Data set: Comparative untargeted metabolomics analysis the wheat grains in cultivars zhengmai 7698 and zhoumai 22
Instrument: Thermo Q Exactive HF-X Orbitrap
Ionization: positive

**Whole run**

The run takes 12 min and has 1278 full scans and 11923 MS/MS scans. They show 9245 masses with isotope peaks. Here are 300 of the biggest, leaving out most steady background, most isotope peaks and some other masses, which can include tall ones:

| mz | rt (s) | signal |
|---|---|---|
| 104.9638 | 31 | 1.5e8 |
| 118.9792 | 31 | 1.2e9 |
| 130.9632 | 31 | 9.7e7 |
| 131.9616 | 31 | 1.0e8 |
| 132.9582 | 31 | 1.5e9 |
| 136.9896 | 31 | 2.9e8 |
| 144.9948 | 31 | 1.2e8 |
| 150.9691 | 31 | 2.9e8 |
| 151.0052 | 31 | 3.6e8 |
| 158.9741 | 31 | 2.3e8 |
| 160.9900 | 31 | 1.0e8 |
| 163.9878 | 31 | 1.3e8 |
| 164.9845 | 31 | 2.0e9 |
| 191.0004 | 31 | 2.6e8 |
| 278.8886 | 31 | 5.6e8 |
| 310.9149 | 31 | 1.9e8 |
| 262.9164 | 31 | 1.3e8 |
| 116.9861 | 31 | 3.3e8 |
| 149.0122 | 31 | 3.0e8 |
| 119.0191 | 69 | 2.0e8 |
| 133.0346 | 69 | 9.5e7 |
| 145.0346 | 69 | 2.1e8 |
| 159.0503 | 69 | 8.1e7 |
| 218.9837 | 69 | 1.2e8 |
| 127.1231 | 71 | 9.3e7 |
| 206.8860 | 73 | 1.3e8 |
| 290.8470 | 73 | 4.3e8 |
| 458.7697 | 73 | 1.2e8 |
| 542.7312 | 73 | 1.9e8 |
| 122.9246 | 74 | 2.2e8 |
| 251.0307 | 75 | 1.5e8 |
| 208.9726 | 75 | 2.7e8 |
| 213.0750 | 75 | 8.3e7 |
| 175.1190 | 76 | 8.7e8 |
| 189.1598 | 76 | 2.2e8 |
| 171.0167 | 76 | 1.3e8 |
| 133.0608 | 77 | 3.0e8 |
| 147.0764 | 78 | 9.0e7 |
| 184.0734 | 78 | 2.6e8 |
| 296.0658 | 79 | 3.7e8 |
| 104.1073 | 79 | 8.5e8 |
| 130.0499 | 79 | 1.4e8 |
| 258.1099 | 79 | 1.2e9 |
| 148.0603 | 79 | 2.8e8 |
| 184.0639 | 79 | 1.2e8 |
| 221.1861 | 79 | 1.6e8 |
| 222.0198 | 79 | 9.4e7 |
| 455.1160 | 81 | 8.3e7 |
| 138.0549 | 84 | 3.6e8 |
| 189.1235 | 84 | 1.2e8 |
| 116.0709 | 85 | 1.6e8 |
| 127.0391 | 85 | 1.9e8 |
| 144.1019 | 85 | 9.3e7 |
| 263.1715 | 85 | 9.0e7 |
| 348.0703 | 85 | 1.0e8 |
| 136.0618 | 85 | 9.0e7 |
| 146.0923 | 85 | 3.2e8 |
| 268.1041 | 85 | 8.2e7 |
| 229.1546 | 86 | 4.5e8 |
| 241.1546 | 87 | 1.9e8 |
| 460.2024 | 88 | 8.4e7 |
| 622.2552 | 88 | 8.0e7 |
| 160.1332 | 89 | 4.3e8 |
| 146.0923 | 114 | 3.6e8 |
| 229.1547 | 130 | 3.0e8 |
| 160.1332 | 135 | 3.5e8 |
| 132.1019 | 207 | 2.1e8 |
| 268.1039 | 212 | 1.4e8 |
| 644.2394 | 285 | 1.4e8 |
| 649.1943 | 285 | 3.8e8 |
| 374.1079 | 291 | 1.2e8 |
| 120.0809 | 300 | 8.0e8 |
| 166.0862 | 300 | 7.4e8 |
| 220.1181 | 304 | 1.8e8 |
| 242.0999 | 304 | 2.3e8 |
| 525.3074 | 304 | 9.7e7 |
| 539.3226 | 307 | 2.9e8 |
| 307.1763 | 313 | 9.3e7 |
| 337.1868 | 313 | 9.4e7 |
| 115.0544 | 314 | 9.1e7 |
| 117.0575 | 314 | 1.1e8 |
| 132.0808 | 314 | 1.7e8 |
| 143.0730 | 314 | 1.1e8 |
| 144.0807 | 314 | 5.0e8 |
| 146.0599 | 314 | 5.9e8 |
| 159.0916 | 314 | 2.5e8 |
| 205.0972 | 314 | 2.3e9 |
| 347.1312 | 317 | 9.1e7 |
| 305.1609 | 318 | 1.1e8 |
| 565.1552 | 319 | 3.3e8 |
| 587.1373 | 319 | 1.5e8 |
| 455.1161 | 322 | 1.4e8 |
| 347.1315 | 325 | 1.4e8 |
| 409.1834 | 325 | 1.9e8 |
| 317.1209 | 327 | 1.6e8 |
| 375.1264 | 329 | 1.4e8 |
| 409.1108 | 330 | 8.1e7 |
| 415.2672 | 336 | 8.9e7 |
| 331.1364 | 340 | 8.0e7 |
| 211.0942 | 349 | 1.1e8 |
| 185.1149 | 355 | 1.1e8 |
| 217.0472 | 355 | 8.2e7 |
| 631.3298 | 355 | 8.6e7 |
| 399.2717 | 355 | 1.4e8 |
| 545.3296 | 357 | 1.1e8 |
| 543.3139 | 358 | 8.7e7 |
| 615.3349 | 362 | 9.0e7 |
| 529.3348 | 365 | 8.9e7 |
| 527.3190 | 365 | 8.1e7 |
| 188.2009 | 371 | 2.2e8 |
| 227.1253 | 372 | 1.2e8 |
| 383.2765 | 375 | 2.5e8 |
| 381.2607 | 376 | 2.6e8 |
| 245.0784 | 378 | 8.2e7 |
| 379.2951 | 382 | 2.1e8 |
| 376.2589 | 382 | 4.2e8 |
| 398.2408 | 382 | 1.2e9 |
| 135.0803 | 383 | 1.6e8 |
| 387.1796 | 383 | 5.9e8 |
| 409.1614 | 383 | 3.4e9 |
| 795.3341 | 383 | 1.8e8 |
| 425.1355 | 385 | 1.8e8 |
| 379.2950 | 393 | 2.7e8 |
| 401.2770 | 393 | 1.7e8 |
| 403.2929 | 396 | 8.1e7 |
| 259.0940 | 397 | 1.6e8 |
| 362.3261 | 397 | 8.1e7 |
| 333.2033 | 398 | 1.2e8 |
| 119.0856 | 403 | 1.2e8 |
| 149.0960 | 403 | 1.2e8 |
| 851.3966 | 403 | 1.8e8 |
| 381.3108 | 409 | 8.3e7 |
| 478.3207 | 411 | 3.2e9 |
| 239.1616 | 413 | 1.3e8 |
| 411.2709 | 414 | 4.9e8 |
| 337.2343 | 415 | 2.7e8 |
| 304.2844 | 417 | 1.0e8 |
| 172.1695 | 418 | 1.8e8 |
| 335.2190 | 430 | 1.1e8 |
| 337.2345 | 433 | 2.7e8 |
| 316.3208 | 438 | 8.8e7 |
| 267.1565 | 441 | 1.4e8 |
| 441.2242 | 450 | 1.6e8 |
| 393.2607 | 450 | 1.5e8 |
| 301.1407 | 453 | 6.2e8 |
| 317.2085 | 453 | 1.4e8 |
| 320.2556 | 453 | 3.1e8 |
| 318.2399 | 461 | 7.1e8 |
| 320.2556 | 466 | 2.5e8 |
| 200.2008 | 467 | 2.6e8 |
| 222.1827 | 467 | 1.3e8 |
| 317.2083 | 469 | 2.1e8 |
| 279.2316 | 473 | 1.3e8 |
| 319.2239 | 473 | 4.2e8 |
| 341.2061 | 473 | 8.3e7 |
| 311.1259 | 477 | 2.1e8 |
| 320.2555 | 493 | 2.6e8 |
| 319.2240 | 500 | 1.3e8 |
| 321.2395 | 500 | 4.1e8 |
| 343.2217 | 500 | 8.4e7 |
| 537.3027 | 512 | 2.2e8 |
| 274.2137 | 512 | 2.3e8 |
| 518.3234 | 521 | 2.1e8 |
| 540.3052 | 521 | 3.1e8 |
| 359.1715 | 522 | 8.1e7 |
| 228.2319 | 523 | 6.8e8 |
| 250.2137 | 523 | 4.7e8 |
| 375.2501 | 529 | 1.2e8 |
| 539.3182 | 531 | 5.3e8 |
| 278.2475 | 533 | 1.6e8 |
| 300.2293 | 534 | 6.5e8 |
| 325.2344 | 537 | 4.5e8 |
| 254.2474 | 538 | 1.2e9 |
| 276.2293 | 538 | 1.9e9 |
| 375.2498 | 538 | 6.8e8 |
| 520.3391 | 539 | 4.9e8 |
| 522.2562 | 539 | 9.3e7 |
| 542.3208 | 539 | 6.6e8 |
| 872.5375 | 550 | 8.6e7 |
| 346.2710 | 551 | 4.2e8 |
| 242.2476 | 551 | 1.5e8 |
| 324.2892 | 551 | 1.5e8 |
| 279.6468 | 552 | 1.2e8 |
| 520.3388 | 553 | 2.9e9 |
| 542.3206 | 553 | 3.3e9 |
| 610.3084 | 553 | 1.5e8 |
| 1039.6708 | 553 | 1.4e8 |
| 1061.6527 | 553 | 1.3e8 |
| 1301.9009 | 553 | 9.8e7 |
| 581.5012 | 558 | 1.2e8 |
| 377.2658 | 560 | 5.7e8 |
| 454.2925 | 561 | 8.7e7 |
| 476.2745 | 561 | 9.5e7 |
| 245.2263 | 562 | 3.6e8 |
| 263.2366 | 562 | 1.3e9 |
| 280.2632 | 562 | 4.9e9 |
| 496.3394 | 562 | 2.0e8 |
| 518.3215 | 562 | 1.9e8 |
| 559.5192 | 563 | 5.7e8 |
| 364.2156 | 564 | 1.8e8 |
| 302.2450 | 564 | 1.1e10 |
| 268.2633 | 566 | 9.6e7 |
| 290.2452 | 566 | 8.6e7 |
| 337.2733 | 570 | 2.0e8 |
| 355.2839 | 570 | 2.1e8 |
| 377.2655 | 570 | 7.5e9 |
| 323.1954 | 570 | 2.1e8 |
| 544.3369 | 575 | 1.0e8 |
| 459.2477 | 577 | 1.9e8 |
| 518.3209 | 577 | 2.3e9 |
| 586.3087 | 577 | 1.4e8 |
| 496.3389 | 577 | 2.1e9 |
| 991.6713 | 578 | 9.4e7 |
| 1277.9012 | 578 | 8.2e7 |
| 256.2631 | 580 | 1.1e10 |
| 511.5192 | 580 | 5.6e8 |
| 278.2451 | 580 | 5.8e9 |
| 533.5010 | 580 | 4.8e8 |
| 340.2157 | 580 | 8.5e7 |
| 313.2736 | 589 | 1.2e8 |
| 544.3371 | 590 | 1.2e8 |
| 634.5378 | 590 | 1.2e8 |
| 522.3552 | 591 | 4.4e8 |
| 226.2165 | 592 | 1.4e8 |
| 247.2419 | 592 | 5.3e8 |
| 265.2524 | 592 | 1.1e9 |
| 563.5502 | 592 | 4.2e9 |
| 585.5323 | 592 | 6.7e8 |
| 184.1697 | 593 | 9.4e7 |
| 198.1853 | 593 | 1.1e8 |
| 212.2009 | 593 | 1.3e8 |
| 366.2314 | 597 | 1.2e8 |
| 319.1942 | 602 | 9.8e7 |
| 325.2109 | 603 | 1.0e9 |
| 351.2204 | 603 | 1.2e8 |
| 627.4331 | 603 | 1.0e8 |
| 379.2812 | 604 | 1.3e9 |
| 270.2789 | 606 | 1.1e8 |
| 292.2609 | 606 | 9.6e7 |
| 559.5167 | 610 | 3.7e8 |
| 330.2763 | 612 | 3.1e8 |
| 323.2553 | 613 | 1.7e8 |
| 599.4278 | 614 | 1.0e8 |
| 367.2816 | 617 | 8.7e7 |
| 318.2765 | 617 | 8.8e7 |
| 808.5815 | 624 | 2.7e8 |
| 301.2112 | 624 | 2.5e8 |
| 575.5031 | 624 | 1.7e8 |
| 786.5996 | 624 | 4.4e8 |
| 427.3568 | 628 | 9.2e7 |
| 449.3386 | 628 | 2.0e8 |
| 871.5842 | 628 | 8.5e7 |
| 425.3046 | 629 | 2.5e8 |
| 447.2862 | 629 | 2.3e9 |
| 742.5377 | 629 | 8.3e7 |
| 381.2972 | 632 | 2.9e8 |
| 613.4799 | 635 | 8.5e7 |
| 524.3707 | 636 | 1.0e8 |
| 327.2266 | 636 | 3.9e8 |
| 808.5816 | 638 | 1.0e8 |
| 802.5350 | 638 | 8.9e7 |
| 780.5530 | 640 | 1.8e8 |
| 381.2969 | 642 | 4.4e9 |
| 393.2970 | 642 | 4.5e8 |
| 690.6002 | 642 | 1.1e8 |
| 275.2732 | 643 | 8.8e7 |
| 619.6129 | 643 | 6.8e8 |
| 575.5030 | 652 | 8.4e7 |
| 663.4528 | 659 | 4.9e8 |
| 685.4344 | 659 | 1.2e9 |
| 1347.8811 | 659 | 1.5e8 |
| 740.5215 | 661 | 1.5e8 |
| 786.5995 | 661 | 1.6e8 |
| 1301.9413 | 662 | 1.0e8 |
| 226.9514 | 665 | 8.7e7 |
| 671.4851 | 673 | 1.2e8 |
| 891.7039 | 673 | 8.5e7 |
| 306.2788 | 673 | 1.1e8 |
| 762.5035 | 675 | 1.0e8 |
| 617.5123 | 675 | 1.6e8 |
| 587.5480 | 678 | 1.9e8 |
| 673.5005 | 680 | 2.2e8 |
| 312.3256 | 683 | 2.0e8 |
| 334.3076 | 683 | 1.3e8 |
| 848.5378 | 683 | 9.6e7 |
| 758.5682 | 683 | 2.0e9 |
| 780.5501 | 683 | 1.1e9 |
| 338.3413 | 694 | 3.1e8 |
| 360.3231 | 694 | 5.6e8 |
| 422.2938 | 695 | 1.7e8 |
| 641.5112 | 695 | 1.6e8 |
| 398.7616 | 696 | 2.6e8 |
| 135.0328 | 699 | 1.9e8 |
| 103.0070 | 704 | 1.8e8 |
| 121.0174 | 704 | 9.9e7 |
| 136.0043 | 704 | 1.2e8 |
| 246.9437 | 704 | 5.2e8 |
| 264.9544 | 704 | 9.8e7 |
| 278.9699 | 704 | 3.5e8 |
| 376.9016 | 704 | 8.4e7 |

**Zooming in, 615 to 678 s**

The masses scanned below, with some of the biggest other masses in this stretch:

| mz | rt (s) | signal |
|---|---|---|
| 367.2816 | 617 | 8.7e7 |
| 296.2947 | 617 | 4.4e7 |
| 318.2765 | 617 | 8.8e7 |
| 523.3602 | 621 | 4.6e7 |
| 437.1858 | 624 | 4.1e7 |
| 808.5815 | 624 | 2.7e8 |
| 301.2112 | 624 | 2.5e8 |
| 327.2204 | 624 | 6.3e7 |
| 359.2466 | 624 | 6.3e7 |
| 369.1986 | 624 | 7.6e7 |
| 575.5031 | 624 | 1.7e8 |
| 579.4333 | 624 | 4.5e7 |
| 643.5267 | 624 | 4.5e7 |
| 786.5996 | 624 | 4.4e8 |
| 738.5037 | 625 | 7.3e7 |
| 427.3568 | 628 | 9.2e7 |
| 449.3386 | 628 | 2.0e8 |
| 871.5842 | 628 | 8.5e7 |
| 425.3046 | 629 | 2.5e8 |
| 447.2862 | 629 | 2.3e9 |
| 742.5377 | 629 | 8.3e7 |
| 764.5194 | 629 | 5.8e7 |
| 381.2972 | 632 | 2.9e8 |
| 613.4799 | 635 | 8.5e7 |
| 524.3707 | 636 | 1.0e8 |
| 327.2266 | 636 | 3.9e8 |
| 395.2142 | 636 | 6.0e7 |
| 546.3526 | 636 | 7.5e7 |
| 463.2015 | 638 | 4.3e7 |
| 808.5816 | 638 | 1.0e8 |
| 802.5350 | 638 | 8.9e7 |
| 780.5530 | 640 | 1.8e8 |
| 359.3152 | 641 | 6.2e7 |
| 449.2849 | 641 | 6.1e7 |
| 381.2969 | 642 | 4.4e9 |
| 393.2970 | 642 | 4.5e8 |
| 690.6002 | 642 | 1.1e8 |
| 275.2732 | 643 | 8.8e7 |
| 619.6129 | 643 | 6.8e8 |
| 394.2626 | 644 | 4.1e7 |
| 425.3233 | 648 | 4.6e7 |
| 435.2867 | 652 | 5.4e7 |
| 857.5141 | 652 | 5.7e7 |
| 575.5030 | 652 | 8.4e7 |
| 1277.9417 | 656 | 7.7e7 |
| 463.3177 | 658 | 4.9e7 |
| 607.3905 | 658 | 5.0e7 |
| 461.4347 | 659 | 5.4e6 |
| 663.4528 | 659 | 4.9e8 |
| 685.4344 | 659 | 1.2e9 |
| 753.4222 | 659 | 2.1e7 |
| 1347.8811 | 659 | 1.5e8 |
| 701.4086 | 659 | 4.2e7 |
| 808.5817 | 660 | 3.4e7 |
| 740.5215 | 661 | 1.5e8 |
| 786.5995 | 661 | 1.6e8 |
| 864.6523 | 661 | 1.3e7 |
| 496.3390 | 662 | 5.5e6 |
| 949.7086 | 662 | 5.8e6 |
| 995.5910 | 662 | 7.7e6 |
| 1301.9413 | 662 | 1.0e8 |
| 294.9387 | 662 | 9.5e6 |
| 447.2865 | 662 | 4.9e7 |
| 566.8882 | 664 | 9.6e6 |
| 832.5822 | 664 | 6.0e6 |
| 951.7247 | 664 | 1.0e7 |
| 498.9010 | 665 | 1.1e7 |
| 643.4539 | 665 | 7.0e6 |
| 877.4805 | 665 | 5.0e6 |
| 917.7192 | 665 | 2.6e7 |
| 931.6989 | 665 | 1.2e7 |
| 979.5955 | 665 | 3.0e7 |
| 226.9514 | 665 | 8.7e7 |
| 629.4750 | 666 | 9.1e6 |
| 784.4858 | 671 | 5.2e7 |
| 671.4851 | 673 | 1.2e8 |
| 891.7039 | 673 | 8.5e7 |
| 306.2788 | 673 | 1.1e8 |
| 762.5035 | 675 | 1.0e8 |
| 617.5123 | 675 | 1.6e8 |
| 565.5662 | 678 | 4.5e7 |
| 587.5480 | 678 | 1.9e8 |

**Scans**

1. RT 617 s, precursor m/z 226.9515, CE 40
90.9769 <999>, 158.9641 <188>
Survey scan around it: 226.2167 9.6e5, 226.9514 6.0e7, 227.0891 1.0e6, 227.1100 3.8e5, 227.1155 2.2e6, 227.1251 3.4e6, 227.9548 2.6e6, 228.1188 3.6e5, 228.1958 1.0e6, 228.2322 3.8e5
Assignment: Likely salt cluster ion. (p = 0.97)

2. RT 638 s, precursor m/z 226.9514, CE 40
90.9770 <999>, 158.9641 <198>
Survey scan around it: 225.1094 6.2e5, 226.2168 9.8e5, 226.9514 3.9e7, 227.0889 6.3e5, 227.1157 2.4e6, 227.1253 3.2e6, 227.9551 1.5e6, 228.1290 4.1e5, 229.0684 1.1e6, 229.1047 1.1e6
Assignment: Likely salt cluster ion. (p = 0.97)

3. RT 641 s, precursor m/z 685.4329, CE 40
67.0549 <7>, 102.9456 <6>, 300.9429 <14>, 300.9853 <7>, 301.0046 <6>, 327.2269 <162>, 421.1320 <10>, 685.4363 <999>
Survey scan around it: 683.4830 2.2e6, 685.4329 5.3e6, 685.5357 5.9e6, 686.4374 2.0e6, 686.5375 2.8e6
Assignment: Ion formula probably C42H63NaO4P+. Another ion of the same compound would help confirm this. The spectrum may be mixed.

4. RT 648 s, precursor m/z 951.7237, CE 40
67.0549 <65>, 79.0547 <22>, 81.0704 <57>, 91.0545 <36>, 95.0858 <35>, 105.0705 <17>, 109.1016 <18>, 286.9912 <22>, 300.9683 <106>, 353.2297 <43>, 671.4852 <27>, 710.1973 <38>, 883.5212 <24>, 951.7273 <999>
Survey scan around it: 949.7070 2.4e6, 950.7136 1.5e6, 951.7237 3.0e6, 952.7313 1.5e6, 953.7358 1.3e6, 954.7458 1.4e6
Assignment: Ion formula probably C57H100NaO9+. A better scan would help confirm this. (p = 0.85).
Peak assignments: 951.7273 = precursor; 671.4852 = C39H68NaO7+; 353.2297 = C18H34NaO5+; 109.1016 = C8H13+; 105.0705 = C8H9+; 95.0858 = C7H11+; 91.0545 = C7H7+; 81.0704 = C6H9+; 79.0547 = C6H7+; 67.0549 = C5H7+

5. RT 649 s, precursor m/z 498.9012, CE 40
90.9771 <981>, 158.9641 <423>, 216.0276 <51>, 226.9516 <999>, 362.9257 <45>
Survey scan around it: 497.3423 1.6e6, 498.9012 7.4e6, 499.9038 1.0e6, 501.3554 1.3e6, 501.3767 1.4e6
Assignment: Likely salt cluster ion. (p = 0.96)

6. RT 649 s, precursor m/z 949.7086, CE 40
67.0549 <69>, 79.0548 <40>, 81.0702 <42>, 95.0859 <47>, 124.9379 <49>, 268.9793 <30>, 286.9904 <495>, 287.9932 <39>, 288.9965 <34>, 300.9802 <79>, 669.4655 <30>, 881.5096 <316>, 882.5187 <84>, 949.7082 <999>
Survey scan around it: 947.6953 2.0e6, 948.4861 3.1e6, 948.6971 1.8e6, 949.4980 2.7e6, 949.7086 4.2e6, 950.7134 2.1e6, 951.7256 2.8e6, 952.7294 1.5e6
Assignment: By mass alone: 95.0859 C7H11+, 81.0702 C6H9+, 79.0548 C6H7+, 67.0549 C5H7+.

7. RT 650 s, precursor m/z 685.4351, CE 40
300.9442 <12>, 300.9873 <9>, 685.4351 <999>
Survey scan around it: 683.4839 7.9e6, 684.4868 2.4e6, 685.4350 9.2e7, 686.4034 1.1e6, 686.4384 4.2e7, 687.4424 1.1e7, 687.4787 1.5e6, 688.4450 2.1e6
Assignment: Ion formula C42H63NaO4P+; adduct and structure open. Another ion of the same compound would help confirm this.

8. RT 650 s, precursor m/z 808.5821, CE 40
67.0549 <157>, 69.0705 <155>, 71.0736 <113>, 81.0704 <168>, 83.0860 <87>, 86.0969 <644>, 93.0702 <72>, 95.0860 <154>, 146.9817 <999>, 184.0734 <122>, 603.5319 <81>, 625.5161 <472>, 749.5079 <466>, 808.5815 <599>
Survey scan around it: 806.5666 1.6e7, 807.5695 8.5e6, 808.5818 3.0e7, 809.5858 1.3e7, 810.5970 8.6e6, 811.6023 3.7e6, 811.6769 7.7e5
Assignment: Ion formula probably C44H84NNaO8P+. (p = 0.77). Class: Glycerophospholipids.
Peak assignments: 808.5815 = precursor; 749.5079 = C41H75NaO8P+ (loss of C3H9N); 603.5319 = C37H72NaO4+; 146.9817 = C2H5NaO4P+; 95.0860 = C7H11+; 93.0702 = C7H9+; 86.0969 = C5H12N+; 83.0860 = C6H11+; 81.0704 = C6H9+; 69.0705 = C5H9+; 67.0549 = C5H7+

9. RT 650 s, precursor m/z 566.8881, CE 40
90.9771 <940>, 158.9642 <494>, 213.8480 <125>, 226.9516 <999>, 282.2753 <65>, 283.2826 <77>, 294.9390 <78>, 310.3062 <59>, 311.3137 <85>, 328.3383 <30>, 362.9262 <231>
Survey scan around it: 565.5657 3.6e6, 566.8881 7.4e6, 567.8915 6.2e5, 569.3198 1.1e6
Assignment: Likely salt cluster ion. (p = 0.80)

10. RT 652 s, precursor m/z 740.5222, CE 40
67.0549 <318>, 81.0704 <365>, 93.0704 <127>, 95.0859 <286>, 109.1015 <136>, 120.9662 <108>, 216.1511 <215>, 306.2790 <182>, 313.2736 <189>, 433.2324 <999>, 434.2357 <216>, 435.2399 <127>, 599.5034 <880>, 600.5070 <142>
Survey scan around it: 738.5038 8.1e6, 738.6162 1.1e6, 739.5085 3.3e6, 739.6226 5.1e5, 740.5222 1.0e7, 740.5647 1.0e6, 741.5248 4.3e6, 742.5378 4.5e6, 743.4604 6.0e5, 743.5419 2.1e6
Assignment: PE 36:4, C41H74NO8P, [M+H]+; phosphatidylethanolamine by its class-specific fragments.
Peak assignments: 599.5034 = C39H67O4+; 313.2736 = C19H37O3+; 306.2790 = C20H36NO+; 109.1015 = C8H13+; 95.0859 = C7H11+; 93.0704 = C7H9+; 81.0704 = C6H9+; 67.0549 = C5H7+

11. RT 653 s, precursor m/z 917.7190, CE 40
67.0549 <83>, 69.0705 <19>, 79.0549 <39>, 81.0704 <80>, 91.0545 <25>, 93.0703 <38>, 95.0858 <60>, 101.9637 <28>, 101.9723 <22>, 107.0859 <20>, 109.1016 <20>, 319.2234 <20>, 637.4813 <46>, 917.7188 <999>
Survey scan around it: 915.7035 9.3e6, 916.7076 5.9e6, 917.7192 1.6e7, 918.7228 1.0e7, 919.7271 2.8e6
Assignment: Ion formula probably C57H98NaO7+.
Peak assignments: 917.7188 = precursor; 109.1016 = C8H13+; 107.0859 = C8H11+; 95.0858 = C7H11+; 93.0703 = C7H9+; 91.0545 = C7H7+; 81.0704 = C6H9+; 79.0549 = C6H7+; 69.0705 = C5H9+; 67.0549 = C5H7+

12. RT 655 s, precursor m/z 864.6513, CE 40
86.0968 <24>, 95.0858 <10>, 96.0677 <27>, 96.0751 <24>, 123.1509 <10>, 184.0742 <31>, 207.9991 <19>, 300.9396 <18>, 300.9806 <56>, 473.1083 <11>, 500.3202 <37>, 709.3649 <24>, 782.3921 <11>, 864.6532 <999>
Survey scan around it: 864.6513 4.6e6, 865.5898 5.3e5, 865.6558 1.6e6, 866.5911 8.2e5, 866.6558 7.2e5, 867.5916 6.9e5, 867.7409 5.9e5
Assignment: Lipid: PC 42:5 (C50H90NO8P, [M+H]+).
Peak assignments: 864.6532 = precursor; 184.0742 = C5H15NO4P+; 95.0858 = C7H11+; 86.0968 = C5H12N+

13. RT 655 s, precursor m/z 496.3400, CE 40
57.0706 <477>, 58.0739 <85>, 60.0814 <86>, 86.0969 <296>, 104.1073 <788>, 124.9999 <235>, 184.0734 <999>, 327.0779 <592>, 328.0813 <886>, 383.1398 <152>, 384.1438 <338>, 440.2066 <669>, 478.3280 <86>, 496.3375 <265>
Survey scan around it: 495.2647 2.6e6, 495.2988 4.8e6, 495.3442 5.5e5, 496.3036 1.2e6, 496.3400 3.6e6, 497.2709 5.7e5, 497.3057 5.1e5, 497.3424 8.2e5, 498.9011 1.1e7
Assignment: Lipid: LPC 16:0 (C24H50NO7P, [M+H]+).
Peak assignments: 496.3375 = precursor; 184.0734 = C5H15NO4P+; 124.9999 = C2H6O4P+; 104.1073 = C5H14NO+; 86.0969 = C5H12N+; 60.0814 = C3H10N+; 57.0706 = C4H9+

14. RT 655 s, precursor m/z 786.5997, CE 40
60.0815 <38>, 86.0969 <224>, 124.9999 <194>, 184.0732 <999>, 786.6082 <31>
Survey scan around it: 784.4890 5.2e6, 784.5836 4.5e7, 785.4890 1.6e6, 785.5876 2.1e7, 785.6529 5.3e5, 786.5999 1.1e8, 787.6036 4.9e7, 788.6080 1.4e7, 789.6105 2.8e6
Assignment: [M+H]+ of PC 36:2, C44H84NO8P (rule-based lipid annotation).
Peak assignments: 786.6082 = precursor; 184.0732 = C5H15NO4P+; 124.9999 = C2H6O4P+; 86.0969 = C5H12N+

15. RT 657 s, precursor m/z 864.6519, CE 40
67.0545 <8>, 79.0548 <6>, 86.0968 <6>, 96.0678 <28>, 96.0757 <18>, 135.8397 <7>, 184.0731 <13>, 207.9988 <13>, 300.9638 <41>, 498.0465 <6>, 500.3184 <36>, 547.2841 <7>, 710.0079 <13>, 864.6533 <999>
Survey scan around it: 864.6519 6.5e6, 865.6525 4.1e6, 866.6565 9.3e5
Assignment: By mass alone: 86.0968 C5H12N+, 79.0548 C6H7+, 67.0545 C5H7+.

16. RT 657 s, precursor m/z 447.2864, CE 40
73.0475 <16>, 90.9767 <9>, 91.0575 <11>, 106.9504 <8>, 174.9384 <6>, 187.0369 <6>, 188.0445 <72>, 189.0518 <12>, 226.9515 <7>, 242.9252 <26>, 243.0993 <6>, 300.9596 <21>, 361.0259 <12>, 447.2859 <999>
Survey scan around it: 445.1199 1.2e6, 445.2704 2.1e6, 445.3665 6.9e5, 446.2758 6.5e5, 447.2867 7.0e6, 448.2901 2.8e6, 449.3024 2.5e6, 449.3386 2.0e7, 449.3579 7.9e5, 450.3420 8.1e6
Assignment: Ion formula probably C28H40NaO3+.

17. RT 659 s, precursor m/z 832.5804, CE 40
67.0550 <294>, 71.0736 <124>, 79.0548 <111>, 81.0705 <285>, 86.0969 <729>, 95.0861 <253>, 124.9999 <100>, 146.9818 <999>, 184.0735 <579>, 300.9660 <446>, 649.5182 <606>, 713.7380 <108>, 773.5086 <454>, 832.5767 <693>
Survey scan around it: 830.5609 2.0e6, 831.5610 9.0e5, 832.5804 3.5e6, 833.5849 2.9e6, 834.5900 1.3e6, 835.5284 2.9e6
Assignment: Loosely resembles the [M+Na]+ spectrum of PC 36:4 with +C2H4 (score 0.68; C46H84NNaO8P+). Precursor loses C3H9N to 773.5086. By mass alone: 95.0861 C7H11+, 86.0969 C5H12N+, 81.0705 C6H9+, 79.0548 C6H7+, 67.0550 C5H7+.

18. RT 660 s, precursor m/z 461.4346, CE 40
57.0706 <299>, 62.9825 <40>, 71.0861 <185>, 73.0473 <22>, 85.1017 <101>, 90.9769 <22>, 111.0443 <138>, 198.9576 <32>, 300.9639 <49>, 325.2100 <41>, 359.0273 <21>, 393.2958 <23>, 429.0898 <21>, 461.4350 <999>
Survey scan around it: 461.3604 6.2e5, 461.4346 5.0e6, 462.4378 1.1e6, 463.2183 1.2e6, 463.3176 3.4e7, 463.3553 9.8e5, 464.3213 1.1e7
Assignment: Formula candidates: C31H57O2+, score 0.68. If C31H57O2+: fragments: 111.0443 C6H7O2+, 85.1017 C6H13+, 71.0861 C5H11+, 57.0706 C4H9+.

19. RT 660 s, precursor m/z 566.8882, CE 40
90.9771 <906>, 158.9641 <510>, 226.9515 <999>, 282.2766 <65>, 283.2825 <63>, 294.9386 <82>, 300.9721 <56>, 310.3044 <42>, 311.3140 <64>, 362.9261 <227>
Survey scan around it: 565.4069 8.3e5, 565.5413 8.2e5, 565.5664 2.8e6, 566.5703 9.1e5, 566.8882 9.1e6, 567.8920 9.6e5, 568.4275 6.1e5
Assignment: Likely salt cluster ion. (p = 0.80)

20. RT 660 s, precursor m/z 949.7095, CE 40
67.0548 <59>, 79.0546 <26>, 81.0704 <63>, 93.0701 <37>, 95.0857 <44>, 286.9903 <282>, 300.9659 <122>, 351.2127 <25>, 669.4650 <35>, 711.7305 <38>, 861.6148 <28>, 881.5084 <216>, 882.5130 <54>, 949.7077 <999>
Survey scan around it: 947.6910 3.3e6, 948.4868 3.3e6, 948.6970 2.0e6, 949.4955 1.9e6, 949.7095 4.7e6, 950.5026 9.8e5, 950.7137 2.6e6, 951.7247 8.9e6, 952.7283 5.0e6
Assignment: Ion formula probably C57H98NaO9+.

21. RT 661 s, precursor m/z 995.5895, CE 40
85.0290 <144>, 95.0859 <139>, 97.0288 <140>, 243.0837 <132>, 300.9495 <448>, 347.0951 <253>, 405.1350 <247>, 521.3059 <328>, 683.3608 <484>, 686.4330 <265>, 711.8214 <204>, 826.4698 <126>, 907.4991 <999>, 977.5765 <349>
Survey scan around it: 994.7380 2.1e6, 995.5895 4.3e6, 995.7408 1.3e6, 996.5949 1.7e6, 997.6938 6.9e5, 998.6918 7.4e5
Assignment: By mass alone: 97.0288 C5H5O2+, 95.0859 C7H11+, 85.0290 C4H5O2+.

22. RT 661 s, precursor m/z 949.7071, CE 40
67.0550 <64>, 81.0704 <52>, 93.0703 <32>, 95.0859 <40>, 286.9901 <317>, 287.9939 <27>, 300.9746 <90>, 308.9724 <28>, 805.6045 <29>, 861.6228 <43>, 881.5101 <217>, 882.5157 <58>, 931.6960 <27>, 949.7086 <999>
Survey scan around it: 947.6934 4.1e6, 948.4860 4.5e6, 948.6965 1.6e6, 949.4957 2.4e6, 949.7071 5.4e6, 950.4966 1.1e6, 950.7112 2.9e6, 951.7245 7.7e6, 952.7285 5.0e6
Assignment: By mass alone: 95.0859 C7H11+, 93.0703 C7H9+, 81.0704 C6H9+, 67.0550 C5H7+.

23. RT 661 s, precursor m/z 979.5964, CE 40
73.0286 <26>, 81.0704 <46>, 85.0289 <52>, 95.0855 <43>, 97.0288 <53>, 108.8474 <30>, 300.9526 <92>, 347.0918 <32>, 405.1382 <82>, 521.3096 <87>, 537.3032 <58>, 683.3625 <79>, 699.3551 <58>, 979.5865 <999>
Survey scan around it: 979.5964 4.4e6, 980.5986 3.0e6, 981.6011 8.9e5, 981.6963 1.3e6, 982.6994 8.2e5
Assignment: By mass alone: 97.0288 C5H5O2+, 95.0855 C7H11+, 85.0289 C4H5O2+, 81.0704 C6H9+, 73.0286 C3H5O2+.

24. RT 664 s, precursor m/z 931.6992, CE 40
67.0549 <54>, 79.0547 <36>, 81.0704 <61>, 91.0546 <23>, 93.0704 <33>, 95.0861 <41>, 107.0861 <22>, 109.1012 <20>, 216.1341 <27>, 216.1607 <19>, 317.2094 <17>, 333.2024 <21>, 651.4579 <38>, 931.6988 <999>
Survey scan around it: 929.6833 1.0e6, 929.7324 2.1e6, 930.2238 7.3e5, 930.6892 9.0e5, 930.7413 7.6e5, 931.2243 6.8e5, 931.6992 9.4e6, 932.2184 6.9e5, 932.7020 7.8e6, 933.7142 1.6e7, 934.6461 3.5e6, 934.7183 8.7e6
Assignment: Ion formula probably C57H96NaO8+.
Peak assignments: 931.6988 = precursor; 317.2094 = C18H30NaO3+; 109.1012 = C8H13+; 107.0861 = C8H11+; 95.0861 = C7H11+; 93.0704 = C7H9+; 91.0546 = C7H7+; 81.0704 = C6H9+; 79.0547 = C6H7+; 67.0549 = C5H7+

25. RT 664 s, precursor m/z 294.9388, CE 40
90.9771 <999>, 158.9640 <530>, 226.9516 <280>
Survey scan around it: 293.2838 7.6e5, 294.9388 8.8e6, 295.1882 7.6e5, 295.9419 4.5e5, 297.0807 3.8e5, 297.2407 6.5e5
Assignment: Likely salt cluster ion. (p = 0.80)

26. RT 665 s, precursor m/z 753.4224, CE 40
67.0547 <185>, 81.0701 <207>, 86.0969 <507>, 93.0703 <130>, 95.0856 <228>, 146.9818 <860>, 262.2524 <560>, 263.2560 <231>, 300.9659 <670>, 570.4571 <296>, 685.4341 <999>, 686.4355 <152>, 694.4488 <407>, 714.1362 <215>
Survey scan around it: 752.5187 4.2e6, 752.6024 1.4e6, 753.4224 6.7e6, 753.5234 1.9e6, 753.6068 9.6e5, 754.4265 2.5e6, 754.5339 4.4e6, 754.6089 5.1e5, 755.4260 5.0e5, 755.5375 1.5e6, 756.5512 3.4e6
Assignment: By mass alone: 95.0856 C7H11+, 93.0703 C7H9+, 86.0969 C5H12N+, 81.0701 C6H9+, 67.0547 C5H7+.

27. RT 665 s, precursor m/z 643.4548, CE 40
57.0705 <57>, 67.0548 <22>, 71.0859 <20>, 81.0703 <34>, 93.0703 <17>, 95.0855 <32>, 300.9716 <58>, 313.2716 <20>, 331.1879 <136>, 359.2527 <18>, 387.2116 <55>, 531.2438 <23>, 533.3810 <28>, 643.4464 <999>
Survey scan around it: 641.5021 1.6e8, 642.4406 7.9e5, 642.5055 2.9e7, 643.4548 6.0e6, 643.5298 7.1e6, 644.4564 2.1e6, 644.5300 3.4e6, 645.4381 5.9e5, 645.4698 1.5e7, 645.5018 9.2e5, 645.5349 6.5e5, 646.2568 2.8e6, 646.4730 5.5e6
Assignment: Ion formula probably C37H64NaO7+. (p = 0.51) The spectrum may be mixed.
Peak assignments: 533.3810 = C30H54NaO6+; 331.1879 = C18H28NaO4+; 95.0855 = C7H11+; 93.0703 = C7H9+; 81.0703 = C6H9+; 71.0859 = C5H11+; 67.0548 = C5H7+; 57.0705 = C4H9+

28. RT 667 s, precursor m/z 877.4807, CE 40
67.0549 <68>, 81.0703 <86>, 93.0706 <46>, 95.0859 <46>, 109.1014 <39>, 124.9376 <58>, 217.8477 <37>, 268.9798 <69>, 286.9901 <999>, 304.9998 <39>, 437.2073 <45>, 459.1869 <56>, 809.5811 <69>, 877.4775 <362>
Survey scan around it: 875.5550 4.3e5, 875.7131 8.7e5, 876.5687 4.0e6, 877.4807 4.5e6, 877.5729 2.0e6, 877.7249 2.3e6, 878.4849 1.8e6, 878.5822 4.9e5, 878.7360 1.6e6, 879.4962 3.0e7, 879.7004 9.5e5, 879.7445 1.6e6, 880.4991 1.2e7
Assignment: By mass alone: 81.0703 C6H9+, 67.0549 C5H7+.

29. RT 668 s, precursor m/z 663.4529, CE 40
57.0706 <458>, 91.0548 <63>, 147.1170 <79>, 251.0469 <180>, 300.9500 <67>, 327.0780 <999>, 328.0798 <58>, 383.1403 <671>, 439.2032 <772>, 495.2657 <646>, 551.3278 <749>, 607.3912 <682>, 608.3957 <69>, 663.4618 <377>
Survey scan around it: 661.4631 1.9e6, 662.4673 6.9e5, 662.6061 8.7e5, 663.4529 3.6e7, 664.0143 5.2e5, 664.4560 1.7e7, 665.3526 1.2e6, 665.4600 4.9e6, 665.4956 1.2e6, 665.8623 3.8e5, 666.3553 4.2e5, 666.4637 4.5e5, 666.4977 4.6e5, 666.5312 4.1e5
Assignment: This mass peaks at the same time as that of scan 3, and the two masses fit one molecule, C42H63O4P, as [M+Na]+ there and [M+H]+ here. Level 3: C42H63O4P | [M+H]+ | Tris(2,4-di-tert-butylphenyl)phosphate or isomer | CC(C)(C)c1ccc(OP(=O)(Oc2ccc(C(C)(C)C)cc2C(C)(C)C)Oc2ccc(C(C)(C)C)cc2C(C)(C)C)c(C(C)(C)C)c1. Compound class: Organic acids and derivatives / Organic phosphoric acids and derivatives.
Peak assignments: 663.4618 = precursor; 607.3912 = C38H56O4P+ (loss of C4H8); 551.3278 = C34H48O4P+; 495.2657 = C30H40O4P+; 439.2032 = C26H32O4P+; 383.1403 = C22H24O4P+; 327.0780 = C18H16O4P+

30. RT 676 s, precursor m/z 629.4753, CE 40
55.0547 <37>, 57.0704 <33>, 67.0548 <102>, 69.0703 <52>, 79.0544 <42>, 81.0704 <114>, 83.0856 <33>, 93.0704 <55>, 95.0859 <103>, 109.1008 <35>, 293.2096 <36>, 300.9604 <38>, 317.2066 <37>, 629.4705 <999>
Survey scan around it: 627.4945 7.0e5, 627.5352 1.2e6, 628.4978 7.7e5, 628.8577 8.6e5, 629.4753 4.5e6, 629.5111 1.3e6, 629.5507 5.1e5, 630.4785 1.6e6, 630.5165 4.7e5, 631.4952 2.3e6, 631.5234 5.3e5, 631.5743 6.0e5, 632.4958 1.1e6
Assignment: By mass alone: 109.1008 C8H13+, 95.0859 C7H11+, 93.0704 C7H9+, 83.0856 C6H11+, 81.0704 C6H9+, 79.0544 C6H7+, 69.0703 C5H9+, 67.0548 C5H7+, 57.0704 C4H9+, 55.0547 C4H7+.

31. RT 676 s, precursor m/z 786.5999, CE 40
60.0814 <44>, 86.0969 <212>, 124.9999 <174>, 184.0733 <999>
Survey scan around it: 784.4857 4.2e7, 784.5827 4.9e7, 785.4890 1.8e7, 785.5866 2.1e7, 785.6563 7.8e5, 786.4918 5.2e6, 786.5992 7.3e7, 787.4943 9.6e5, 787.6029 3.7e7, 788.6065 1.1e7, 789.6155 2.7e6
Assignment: PC 36:2, C44H84NO8P, [M+H]+; phosphatidylcholine by its class-specific fragments.
Peak assignments: 184.0733 = C5H15NO4P+; 124.9999 = C2H6O4P+; 86.0969 = C5H12N+; 60.0814 = C3H10N+

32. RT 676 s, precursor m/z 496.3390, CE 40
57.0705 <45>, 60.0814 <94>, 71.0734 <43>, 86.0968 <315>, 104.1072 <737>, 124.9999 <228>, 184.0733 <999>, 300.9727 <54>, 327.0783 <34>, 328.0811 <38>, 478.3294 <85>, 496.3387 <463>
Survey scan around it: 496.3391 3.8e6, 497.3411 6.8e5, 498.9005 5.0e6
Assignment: Fragments are those of a lysophosphatidylcholine. Mass fits LPC 16:0, C24H50NO7P, as [M+H]+.
Peak assignments: 496.3387 = precursor; 478.3294 = C24H49NO6P+ (loss of H2O); 184.0733 = C5H15NO4P+; 124.9999 = C2H6O4P+; 104.1072 = C5H14NO+; 86.0968 = C5H12N+; 60.0814 = C3H10N+; 57.0705 = C4H9+

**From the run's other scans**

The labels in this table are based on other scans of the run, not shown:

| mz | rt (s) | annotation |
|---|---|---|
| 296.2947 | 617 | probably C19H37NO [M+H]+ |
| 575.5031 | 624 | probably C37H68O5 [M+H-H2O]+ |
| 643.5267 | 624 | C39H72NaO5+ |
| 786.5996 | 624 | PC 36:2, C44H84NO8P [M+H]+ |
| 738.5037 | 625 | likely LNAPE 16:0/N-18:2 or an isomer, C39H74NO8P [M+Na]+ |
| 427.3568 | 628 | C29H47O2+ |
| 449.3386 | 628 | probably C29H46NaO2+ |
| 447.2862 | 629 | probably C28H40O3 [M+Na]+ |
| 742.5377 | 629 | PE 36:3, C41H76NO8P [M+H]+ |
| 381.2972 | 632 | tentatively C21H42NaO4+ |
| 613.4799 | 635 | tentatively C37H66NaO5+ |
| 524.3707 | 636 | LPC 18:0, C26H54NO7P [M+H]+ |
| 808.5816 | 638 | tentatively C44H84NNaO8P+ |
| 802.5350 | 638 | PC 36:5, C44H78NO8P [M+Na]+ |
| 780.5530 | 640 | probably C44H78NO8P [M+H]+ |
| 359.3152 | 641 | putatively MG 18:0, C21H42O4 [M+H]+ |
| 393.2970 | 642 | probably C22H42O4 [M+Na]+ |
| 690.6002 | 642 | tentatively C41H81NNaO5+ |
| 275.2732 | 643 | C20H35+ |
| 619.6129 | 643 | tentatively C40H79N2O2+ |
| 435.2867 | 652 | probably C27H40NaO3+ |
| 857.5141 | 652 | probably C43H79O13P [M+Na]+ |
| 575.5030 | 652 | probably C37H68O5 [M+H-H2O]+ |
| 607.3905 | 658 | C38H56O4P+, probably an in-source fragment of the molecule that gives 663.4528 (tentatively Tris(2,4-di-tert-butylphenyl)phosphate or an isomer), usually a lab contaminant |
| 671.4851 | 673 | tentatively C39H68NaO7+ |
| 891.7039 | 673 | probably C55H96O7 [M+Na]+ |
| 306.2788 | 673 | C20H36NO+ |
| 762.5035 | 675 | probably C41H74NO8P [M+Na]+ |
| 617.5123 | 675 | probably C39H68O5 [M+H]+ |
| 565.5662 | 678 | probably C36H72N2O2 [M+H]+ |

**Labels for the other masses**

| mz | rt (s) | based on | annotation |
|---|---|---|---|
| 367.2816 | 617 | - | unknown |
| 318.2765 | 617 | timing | probably [M+Na]+ of the molecule that gives 296.2947 (C19H37NO) |
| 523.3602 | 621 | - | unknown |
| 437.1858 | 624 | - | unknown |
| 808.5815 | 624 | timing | probably [M+Na]+ of the molecule that gives 786.5996 (PC 36:2) |
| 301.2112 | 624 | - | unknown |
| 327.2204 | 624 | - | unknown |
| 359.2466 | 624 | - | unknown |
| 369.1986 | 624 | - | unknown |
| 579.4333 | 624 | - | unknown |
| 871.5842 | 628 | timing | probably [2M+Na]+ of the molecule that gives 447.2862 (C28H40O3) |
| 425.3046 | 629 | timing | probably [M+H]+ of the molecule that gives 447.2862 (C28H40O3) |
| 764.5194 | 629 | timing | probably [M+Na]+ of the molecule that gives 742.5377 (PE 36:3) |
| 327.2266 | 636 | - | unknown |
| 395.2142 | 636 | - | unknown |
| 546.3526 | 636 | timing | probably [M+Na]+ of the molecule that gives 524.3707 (LPC 18:0) |
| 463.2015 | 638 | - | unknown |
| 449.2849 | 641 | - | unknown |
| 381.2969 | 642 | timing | probably [M+Na]+ of the molecule that gives 359.3152 (putatively MG 18:0) |
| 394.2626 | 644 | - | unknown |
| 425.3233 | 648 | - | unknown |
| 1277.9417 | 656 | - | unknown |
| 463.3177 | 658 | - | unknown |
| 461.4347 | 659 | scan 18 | unknown |
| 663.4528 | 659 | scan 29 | tentatively Tris(2,4-di-tert-butylphenyl)phosphate or an isomer, C42H63O4P [M+H]+, usually a lab contaminant |
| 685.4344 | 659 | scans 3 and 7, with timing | probably [M+Na]+ of the molecule that gives 663.4528 (tentatively Tris(2,4-di-tert-butylphenyl)phosphate or an isomer), usually a lab contaminant |
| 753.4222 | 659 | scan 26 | unknown |
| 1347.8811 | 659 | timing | probably [2M+Na]+ of the molecule that gives 663.4528 (tentatively Tris(2,4-di-tert-butylphenyl)phosphate or an isomer), usually a lab contaminant |
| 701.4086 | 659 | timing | probably [M+K]+ of the molecule that gives 663.4528 (tentatively Tris(2,4-di-tert-butylphenyl)phosphate or an isomer), usually a lab contaminant |
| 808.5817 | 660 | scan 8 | tentatively C44H84NNaO8P+ |
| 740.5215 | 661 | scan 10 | PE 36:4, C41H74NO8P [M+H]+ |
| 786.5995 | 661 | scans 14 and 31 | PC 36:2, C44H84NO8P [M+H]+ |
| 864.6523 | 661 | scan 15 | unknown |
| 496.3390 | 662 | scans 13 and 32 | LPC 16:0, C24H50NO7P [M+H]+ |
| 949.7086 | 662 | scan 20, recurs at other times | tentatively C57H98NaO9+ (perhaps background, or a peak's tail) |
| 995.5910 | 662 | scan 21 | unknown |
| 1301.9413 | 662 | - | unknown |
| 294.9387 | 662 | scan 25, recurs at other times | probably a salt cluster ion (perhaps background, or a peak's tail) |
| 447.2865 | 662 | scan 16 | tentatively C28H40NaO3+ |
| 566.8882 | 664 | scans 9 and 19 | probably a salt cluster ion |
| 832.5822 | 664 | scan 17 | unknown |
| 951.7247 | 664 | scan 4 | tentatively C57H100NaO9+ |
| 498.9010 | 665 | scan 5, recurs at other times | probably a salt cluster ion (perhaps background, or a peak's tail) |
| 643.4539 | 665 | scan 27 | tentatively C37H64NaO7+ (the spectrum may be mixed) |
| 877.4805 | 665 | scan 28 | unknown |
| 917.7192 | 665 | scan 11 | tentatively C57H98NaO7+ |
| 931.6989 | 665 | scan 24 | tentatively C57H96NaO8+ |
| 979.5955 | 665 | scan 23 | unknown |
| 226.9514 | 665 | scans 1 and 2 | probably a salt cluster ion |
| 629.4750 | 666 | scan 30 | unknown |
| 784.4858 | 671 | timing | probably [M+2Na-H]+ of the molecule that gives 762.5035 (C41H74NO8P) |
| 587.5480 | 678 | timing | probably [M+Na]+ of the molecule that gives 565.5662 (C36H72N2O2) |

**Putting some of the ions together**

- At 617 s, 2 masses probably come from one molecule, C19H37NO: 296.2947 [M+H]+ and 318.2765 [M+Na]+.
- At 624 s, 2 masses probably come from one molecule, PC 36:2 (C44H84NO8P): 786.5996 [M+H]+ and 808.5815 [M+Na]+.
- At 629 s, 2 masses probably come from one molecule, PE 36:3 (C41H76NO8P): 742.5377 [M+H]+ and 764.5194 [M+Na]+.
- At 629 s, 3 masses probably come from one molecule, C28H40O3: 447.2862 [M+Na]+, 425.3046 [M+H]+ and 871.5842 [2M+Na]+.
- At 636 s, 2 masses probably come from one molecule, LPC 18:0 (C26H54NO7P): 524.3707 [M+H]+ and 546.3526 [M+Na]+.
- At 641 s, 2 masses probably come from one molecule, putatively MG 18:0 (C21H42O4): 359.3152 [M+H]+ and 381.2969 [M+Na]+.
- At 659 s, 5 masses probably come from one molecule, tentatively Tris(2,4-di-tert-butylphenyl)phosphate or an isomer (C42H63O4P), usually a lab contaminant: 663.4528 [M+H]+, 685.4344 [M+Na]+, 701.4086 [M+K]+, 1347.8811 [2M+Na]+ and 607.3905 fragment.
- At 675 s, 2 masses probably come from one molecule, C41H74NO8P: 762.5035 [M+Na]+ and 784.4858 [M+2Na-H]+.
- At 678 s, 2 masses probably come from one molecule, C36H72N2O2: 565.5662 [M+H]+ and 587.5480 [M+Na]+.